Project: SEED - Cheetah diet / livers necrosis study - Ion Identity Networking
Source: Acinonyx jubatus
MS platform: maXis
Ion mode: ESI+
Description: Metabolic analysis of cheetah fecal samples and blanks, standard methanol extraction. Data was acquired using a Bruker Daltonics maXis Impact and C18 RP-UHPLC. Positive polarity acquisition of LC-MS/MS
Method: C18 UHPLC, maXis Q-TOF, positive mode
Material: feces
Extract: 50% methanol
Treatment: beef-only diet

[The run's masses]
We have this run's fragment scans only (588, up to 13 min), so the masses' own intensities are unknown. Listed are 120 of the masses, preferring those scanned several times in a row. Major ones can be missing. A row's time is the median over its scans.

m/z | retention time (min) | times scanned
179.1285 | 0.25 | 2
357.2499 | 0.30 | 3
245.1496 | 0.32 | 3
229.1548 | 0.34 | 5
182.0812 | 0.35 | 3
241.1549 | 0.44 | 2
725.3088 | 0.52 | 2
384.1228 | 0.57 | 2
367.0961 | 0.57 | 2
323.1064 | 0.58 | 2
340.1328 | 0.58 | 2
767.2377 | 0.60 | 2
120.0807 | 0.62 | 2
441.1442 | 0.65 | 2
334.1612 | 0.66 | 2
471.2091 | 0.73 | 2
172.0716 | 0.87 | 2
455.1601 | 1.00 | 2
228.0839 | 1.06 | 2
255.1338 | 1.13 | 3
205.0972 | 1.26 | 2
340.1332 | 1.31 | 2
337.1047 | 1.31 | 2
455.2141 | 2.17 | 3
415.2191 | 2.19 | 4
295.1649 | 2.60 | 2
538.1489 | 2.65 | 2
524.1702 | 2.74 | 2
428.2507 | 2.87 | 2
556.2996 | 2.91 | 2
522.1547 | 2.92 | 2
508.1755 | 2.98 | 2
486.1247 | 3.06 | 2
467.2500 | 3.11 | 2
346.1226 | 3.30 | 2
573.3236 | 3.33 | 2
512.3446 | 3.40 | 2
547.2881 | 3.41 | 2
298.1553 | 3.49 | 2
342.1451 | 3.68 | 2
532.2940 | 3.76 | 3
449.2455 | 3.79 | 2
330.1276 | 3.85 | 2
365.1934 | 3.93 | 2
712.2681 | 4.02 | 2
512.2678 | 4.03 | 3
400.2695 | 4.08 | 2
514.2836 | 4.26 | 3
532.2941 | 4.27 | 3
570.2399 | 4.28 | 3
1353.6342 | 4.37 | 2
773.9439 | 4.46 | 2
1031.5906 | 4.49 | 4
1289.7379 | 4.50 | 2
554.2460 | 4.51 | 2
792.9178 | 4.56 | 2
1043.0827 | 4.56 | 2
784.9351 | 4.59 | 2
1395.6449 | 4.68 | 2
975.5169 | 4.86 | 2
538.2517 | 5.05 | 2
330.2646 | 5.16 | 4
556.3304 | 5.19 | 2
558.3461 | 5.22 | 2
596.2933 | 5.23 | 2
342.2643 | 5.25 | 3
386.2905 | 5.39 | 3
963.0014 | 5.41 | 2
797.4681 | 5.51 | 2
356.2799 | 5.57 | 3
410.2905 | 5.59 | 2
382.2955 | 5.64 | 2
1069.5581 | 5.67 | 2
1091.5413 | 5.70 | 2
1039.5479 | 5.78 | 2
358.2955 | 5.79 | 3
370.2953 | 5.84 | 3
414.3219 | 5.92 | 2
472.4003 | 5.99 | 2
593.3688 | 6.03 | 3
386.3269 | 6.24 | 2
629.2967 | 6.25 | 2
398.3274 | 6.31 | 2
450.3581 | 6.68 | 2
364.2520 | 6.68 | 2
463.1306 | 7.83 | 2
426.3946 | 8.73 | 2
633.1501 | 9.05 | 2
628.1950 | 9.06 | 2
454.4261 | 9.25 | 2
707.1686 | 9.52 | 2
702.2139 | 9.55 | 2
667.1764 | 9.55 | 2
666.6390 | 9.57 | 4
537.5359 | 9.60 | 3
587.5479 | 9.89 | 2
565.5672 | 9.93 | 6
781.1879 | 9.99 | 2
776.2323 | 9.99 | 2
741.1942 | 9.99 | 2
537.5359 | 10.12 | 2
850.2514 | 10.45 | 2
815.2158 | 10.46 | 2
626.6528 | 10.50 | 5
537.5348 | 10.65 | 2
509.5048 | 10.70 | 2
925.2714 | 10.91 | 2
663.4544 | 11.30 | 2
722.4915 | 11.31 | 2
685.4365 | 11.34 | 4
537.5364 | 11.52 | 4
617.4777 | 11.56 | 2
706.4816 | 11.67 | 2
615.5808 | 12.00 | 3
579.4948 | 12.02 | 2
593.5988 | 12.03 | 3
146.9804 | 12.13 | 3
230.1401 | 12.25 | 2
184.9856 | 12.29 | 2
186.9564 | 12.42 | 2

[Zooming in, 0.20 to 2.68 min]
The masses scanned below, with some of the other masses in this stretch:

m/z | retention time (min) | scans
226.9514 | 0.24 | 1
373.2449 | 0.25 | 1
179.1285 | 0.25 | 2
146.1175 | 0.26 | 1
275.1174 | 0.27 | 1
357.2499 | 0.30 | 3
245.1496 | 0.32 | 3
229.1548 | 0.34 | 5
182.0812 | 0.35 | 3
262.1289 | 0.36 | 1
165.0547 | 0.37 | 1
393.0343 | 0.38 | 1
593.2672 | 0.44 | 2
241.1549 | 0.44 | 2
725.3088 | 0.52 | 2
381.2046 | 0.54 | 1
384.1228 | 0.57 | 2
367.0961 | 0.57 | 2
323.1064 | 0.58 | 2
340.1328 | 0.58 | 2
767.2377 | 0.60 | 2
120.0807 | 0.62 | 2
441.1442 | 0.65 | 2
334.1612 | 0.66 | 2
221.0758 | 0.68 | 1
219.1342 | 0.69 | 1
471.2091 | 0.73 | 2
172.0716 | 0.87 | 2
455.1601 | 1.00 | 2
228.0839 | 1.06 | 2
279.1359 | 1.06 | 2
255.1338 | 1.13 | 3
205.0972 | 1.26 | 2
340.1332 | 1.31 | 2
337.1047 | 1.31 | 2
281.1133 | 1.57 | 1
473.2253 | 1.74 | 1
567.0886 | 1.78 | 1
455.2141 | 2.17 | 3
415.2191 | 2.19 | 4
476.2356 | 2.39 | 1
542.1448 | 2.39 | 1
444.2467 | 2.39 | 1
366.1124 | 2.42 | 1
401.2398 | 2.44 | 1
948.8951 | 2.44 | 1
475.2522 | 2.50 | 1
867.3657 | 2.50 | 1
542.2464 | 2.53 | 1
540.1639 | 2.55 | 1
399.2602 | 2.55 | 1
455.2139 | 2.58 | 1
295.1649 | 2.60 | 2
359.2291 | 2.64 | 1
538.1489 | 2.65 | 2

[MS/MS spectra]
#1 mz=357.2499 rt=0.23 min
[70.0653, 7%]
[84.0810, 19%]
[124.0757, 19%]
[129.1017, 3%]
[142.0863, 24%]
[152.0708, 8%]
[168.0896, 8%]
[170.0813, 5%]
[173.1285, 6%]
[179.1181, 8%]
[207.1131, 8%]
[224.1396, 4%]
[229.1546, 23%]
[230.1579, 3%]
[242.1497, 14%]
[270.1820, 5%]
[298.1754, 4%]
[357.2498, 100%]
Mass differences fit C3H9N to 298.1754. Tentative composition C17H33N4O4+. The call may need more than this one scan. Confidence 0.53.

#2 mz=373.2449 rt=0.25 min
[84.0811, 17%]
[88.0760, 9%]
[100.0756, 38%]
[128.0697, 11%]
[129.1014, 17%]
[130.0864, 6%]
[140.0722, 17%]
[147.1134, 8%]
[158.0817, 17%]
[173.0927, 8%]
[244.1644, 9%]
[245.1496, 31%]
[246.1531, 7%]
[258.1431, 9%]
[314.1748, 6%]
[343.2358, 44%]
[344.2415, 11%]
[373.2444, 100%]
Composition C17H33N4O5+; not identified further. Confidence 0.93.

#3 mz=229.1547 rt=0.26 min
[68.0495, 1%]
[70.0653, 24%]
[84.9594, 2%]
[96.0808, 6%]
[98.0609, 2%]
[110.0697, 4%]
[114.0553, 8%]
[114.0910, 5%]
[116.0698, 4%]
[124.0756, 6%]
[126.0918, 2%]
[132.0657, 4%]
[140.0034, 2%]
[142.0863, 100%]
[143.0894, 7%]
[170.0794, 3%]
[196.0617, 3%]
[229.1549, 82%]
Tentatively Tmap, CC(C(=O)N1CCCC1C(=O)[O-])[N+](C)(C)C (C11H21N2O3, [M]+). Confidence 0.67.
Chance of each structure: 0.67 Tmap, CC(C(=O)N1CCCC1C(=O)[O-])[N+](C)(C)C as [M]+; 0.03 C[N+](C)(C)CCC(=O)N1CCCC1C(=O)O as [M]+ (in silico); 0.30 none of these

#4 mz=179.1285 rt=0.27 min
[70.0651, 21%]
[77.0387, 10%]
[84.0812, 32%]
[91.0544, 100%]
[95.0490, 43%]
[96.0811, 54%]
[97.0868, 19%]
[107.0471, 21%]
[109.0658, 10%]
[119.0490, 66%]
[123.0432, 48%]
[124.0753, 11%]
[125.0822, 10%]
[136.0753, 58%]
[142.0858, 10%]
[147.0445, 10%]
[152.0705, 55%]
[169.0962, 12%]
Tentative composition C9H15N4+. The call may need more than this one scan. Confidence 0.66.

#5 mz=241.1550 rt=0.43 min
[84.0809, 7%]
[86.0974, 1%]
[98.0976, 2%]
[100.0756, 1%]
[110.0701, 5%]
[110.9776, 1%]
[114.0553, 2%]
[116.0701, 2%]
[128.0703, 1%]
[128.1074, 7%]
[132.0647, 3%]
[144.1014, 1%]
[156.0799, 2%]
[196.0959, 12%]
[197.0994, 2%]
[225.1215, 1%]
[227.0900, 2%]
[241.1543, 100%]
Tentative composition C12H21N2O3+. Confidence 0.66.

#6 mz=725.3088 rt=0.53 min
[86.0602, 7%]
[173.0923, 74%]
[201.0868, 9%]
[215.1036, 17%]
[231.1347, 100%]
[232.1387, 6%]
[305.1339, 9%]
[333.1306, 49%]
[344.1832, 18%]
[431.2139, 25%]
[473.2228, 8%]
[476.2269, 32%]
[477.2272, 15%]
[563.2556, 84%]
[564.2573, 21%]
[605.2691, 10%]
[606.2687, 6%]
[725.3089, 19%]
Mass differences fit C6H10O5 to 563.2556. Tentative composition C29H49N4O17+. Confidence 0.71.

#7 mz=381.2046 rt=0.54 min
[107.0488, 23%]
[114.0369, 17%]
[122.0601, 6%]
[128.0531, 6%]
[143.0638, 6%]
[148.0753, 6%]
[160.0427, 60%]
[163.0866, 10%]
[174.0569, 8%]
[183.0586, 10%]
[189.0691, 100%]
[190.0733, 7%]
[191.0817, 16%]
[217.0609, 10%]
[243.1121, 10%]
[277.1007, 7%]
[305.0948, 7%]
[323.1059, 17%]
Low-mass fragments fit 122.0601 C7H8NO+, 107.0488 C7H7O+.

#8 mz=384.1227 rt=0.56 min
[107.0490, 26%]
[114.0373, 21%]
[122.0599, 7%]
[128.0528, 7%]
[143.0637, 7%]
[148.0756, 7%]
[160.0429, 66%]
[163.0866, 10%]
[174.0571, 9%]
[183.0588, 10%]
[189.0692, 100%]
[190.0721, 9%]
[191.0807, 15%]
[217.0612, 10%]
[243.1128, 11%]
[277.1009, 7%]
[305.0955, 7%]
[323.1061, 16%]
Tentatively amoxicilloic acid, CC1(C)SC(C(NC(=O)C(N)c2ccc(O)cc2)C(=O)O)NC1C(=O)O or a related isomer (C16H21N3O6S, [M+H]+). Confidence 0.59.

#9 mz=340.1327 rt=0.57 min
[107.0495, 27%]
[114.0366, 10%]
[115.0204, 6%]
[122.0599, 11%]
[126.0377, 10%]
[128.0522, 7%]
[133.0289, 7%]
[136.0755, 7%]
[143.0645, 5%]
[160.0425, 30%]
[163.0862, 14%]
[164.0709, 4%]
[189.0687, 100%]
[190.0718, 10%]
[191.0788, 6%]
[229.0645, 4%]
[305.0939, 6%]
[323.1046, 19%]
Tentatively CC1(C)SC(CNC(=O)C(N)c2ccc(O)cc2)NC1C(=O)O (C15H21N3O4S, [M+H]+). Confidence 0.62. Likely class: Carboxylic acids and derivatives.
Chance of each structure for C15H21N3O4S [M+H]+: 0.62 CC1(C)SC(CNC(=O)C(N)c2ccc(O)cc2)NC1C(=O)O; 0.38 none of these

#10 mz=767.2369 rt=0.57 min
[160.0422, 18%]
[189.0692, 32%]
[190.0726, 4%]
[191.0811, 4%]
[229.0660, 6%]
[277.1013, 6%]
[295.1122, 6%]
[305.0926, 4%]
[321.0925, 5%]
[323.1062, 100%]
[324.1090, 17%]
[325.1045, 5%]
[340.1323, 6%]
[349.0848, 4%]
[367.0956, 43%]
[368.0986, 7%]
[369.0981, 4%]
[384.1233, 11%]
Elutes with scan 8, and the two masses fit one molecule, C16H21N3O6S, as [M+H]+ there and [2M+H]+ here. So this ion is probably C32H43N6O12S2+.

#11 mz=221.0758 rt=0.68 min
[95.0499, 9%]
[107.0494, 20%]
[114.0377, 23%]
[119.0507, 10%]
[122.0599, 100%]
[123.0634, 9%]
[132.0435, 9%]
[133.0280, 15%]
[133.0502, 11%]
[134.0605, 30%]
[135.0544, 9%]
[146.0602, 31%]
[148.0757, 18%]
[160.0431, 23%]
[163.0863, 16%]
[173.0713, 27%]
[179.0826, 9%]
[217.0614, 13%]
Low-mass fragments fit 122.0599 C7H8NO+, 107.0494 C7H7O+.

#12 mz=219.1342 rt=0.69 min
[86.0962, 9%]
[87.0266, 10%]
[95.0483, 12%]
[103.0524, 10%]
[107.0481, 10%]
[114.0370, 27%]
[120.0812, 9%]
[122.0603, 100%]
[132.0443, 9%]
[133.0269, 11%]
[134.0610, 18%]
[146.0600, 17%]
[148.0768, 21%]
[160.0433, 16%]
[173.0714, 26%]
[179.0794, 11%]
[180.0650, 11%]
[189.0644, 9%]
Composition C9H19N2O4+; not identified further. This scan alone may not settle the call.

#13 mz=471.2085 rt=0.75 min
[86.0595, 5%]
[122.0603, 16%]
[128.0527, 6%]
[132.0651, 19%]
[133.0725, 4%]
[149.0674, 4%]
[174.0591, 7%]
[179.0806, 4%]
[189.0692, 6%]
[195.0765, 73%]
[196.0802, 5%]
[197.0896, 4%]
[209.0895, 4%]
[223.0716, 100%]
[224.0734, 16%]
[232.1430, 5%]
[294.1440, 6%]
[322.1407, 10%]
Low-mass fragments fit 132.0651 C5H10NO3+, 122.0603 C7H8NO+, 86.0595 C4H8NO+.

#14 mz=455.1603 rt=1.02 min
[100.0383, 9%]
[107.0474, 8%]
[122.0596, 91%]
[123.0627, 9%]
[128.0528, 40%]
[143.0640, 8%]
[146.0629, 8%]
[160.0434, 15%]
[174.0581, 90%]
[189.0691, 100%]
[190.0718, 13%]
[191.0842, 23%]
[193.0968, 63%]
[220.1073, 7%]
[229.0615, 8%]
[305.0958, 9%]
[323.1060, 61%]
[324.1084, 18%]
C19H27N4O7S+; most likely C19H26N4O7S as [M+H]+. No structure assigned. Confidence 0.82. Likely class: Carboxylic acids and derivatives.
Chance of each structure for C19H26N4O7S [M+H]+: 0.10 CC(N)C(=O)NC(C(=O)NC(C(=O)O)C1NC(C(=O)O)C(C)(C)S1)c1ccc(O)cc1 (in silico); 0.90 none of these

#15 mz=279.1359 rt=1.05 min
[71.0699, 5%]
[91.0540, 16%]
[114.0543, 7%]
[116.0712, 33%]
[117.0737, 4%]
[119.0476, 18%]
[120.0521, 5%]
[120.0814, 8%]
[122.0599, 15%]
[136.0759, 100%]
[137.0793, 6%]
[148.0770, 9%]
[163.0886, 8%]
Low-mass fragments fit 136.0759 C8H10NO+, 116.0712 C5H10NO2+, 91.0540 C7H7+. Often a marker: 136.0759 (tyrosine immonium), 91.0540 (benzyl or tropylium); isomers are possible.

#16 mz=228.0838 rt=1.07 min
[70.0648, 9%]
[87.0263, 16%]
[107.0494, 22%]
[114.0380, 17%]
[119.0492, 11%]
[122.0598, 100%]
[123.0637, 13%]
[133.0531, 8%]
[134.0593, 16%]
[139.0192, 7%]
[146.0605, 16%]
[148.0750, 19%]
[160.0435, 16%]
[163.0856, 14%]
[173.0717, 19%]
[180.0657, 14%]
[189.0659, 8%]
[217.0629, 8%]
Low-mass fragments fit 70.0648 C4H8N+.

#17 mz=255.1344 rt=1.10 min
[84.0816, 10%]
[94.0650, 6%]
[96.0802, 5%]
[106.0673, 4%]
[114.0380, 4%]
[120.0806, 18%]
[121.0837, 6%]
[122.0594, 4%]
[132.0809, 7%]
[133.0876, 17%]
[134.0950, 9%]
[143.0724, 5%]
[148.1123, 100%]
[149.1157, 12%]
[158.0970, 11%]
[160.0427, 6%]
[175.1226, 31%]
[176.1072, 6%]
C12H19N2O4+; most likely C12H18N2O4 as [M+H]+. No structure assigned. Confidence 0.89.

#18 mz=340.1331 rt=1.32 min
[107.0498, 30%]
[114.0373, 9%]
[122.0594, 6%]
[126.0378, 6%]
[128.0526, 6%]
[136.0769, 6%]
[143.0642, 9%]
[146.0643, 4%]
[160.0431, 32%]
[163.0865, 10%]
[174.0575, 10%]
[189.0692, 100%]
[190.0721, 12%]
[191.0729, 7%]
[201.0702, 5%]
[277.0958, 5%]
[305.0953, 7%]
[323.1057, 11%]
Mass differences fit NH3 to 323.1057. Tentatively CC1(C)SC(CNC(=O)C(N)c2ccc(O)cc2)NC1C(=O)O (C15H21N3O4S, [M+H]+). Confidence 0.63. Likely class: Carboxylic acids and derivatives.
Chance of each structure for C15H21N3O4S [M+H]+: 0.63 CC1(C)SC(CNC(=O)C(N)c2ccc(O)cc2)NC1C(=O)O; 0.37 none of these

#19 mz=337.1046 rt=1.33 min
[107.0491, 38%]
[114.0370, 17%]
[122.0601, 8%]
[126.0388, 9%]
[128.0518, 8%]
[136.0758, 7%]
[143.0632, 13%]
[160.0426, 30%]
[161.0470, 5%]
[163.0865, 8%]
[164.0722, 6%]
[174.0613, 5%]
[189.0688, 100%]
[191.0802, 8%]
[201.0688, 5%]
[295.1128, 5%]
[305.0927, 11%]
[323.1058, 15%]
Low-mass fragments fit 136.0758 C8H10NO+, 122.0601 C7H8NO+, 107.0491 C7H7O+.

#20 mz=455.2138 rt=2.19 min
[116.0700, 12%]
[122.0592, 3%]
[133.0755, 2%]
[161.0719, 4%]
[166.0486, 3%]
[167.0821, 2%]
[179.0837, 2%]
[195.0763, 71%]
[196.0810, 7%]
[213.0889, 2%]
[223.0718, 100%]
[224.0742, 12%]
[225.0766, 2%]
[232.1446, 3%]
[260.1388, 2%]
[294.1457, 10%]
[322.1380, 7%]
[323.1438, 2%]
Tentative composition C20H31N4O8+. The call may need more than this one scan. Confidence 0.67.

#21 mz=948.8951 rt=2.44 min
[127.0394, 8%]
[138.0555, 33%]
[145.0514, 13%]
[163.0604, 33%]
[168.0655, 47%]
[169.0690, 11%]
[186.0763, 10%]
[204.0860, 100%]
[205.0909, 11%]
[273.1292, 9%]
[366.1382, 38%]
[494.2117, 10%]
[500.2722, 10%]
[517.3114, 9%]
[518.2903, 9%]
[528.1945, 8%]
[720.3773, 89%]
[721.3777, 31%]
Low-mass fragments fit 168.0655 C8H10NO3+, 163.0604 C6H11O5+, 138.0555 C7H8NO2+, 127.0394 C6H7O3+. Often a marker: 163.0604 (hexose oxonium); isomers are possible.

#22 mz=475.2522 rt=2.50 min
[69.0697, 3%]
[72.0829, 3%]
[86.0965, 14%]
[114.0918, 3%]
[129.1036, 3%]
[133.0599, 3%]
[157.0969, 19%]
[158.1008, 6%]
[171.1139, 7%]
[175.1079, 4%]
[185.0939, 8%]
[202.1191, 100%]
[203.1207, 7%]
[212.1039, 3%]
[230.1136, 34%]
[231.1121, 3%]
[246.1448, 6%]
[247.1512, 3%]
Tentative composition C19H35N6O8+. Confidence 0.54.

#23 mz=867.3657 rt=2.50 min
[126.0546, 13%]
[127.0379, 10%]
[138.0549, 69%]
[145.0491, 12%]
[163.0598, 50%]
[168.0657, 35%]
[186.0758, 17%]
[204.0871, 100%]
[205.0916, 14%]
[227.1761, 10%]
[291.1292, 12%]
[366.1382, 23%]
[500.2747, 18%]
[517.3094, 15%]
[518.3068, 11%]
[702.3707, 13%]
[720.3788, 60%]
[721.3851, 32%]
Low-mass fragments fit 168.0657 C8H10NO3+, 138.0549 C7H8NO2+, 126.0546 C6H8NO2+.

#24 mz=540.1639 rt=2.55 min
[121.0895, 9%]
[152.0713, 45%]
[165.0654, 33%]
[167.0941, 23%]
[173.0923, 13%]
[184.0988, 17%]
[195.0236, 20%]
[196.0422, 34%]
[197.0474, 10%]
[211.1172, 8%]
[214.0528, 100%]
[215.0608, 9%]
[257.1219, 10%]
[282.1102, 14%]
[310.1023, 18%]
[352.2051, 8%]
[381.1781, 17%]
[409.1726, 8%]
Tentative composition C23H30N3O10S+. This ion alone may not settle the call. Confidence 0.52.

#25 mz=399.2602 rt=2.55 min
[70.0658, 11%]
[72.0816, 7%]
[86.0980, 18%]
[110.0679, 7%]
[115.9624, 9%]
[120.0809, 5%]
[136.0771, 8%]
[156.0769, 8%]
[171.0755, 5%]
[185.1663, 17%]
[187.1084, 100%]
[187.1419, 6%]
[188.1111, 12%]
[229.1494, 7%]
C19H35N4O5+; most likely C19H34N4O5 as [M+H]+. No structure assigned. Confidence 0.92. Likely class: Polypeptides. This scan alone may not settle the call.
Chance of each structure for C19H34N4O5 [M+H]+: 0.05 CC(C)CC(N)C(=O)NC(C(=O)N1CCCC1C(=O)NC(C)C(=O)O)C(C)C (in silico); 0.04 CCC(C)C(N)C(=O)NC(C(=O)N1CCCC1C(=O)NC(C)C(=O)O)C(C)C (in silico); 0.03 CCC(C)C(NC(=O)C(N)C(C)C)C(=O)N1CCCC1C(=O)NC(C)C(=O)O (in silico); 0.88 none of these

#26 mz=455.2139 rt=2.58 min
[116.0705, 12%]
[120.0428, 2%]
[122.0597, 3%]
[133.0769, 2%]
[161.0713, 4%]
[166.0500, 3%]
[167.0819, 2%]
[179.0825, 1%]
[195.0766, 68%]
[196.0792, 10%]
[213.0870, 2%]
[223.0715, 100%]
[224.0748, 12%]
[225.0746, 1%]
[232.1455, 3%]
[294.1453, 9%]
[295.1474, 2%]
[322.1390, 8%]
Low-mass fragments fit 116.0705 C5H10NO2+. Ranked ion formulas (unconfirmed): C20H31N4O8+, score 0.22.

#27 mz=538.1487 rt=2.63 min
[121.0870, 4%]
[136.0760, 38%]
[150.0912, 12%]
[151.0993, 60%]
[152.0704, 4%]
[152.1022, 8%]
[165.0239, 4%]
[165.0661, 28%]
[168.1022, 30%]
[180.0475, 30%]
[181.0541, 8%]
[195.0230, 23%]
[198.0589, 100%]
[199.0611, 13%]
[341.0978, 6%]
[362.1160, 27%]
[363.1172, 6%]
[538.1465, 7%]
Mass differences fit C6H8O6 to 362.1160. Tentative composition C23H28N3O10S+. Confidence 0.58.

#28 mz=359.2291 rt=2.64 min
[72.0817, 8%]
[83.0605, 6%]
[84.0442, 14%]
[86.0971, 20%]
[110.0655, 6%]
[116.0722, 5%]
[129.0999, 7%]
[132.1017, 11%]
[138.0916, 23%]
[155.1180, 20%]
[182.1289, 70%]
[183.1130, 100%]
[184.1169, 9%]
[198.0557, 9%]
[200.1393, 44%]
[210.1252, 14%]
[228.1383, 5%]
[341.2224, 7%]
Tentatively Gln-Val-Leu, CC(C)CC(NC(=O)C(NC(=O)C(N)CCC(N)=O)C(C)C)C(=O)O or a related isomer (C16H30N4O5, [M+H]+). Confidence 0.52.
Chance of each structure for C16H30N4O5 [M+H]+: 0.37 Gln-Val-Leu, CC(C)CC(NC(=O)C(NC(=O)C(N)CCC(N)=O)C(C)C)C(=O)O; 0.11 Gln-Val-Ile, CCC(C)C(NC(=O)C(NC(=O)C(N)CCC(N)=O)C(C)C)C(=O)O; 0.52 none of these

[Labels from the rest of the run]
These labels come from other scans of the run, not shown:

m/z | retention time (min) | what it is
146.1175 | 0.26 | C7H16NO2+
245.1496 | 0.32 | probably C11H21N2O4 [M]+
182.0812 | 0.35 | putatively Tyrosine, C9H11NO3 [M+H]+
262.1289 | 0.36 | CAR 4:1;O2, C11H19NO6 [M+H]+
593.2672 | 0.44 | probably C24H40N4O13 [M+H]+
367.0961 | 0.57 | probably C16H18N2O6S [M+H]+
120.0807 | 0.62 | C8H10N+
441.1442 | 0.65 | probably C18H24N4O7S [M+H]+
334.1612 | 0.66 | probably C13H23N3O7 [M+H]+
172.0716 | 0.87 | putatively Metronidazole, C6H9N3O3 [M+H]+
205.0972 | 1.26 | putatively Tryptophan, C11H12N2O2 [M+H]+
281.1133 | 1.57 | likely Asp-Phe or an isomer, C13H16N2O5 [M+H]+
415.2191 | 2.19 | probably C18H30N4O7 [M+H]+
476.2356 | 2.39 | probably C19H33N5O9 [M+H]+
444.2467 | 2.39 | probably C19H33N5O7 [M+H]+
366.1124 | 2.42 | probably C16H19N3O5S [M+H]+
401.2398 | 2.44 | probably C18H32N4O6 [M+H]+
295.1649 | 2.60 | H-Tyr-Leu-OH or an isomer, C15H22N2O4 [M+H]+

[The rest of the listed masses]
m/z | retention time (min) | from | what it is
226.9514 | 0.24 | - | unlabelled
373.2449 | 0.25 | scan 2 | C17H33N4O5+
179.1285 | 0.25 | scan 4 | tentatively C9H15N4+
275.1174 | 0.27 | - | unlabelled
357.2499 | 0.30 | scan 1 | tentatively C17H33N4O4+
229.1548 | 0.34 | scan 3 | tentatively Tmap, C11H21N2O3 [M]+
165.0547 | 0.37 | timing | probably [M+H-NH3]+ of the molecule that gives 182.0812 (putatively Tyrosine)
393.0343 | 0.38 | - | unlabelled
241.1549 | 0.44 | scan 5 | tentatively C12H21N2O3+
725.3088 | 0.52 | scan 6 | tentatively C29H49N4O17+
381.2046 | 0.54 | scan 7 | unlabelled
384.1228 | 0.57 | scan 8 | tentatively amoxicilloic acid or an isomer, C16H21N3O6S [M+H]+
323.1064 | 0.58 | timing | probably [M+H-NH3]+ of the molecule that gives 340.1328 (tentatively CC1(C)SC(CNC(=O)C(N)c2ccc(O)cc2)NC1C(=O)O)
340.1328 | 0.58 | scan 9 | tentatively CC1(C)SC(CNC(=O)C(N)c2ccc(O)cc2)NC1C(=O)O, C15H21N3O4S [M+H]+
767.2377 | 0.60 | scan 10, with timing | probably [2M+H]+ of the molecule that gives 384.1228 (tentatively amoxicilloic acid or an isomer)
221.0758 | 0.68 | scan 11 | unlabelled
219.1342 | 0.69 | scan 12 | probably C9H19N2O4+
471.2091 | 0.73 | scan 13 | unlabelled
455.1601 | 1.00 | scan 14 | probably C19H26N4O7S [M+H]+
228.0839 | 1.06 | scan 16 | unlabelled
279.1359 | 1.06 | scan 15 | unlabelled
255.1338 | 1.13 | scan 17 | probably C12H18N2O4 [M+H]+
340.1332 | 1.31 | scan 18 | tentatively CC1(C)SC(CNC(=O)C(N)c2ccc(O)cc2)NC1C(=O)O, C15H21N3O4S [M+H]+
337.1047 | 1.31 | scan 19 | unlabelled
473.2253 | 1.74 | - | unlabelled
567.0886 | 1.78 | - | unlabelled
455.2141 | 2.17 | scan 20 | tentatively C20H31N4O8+
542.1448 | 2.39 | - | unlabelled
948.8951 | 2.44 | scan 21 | unlabelled
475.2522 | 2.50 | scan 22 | tentatively C19H35N6O8+
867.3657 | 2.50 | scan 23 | unlabelled
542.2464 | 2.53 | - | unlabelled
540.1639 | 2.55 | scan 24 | tentatively C23H30N3O10S+
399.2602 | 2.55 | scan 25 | probably C19H34N4O5 [M+H]+
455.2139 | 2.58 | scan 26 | unlabelled
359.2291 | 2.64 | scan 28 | tentatively Gln-Val-Leu or an isomer, C16H30N4O5 [M+H]+
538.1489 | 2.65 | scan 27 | tentatively C23H28N3O10S+

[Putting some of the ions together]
- At 0.35 min, 2 masses probably come from one molecule, putatively Tyrosine (C9H11NO3): 182.0812 [M+H]+ and 165.0547 [M+H-NH3]+.
- At 0.57 min, 2 masses probably come from one molecule, tentatively amoxicilloic acid or an isomer (C16H21N3O6S): 384.1228 [M+H]+ and 767.2377 [2M+H]+.
- At 0.58 min, 2 masses probably come from one molecule, tentatively CC1(C)SC(CNC(=O)C(N)c2ccc(O)cc2)NC1C(=O)O (C15H21N3O4S): 340.1328 [M+H]+ and 323.1064 [M+H-NH3]+.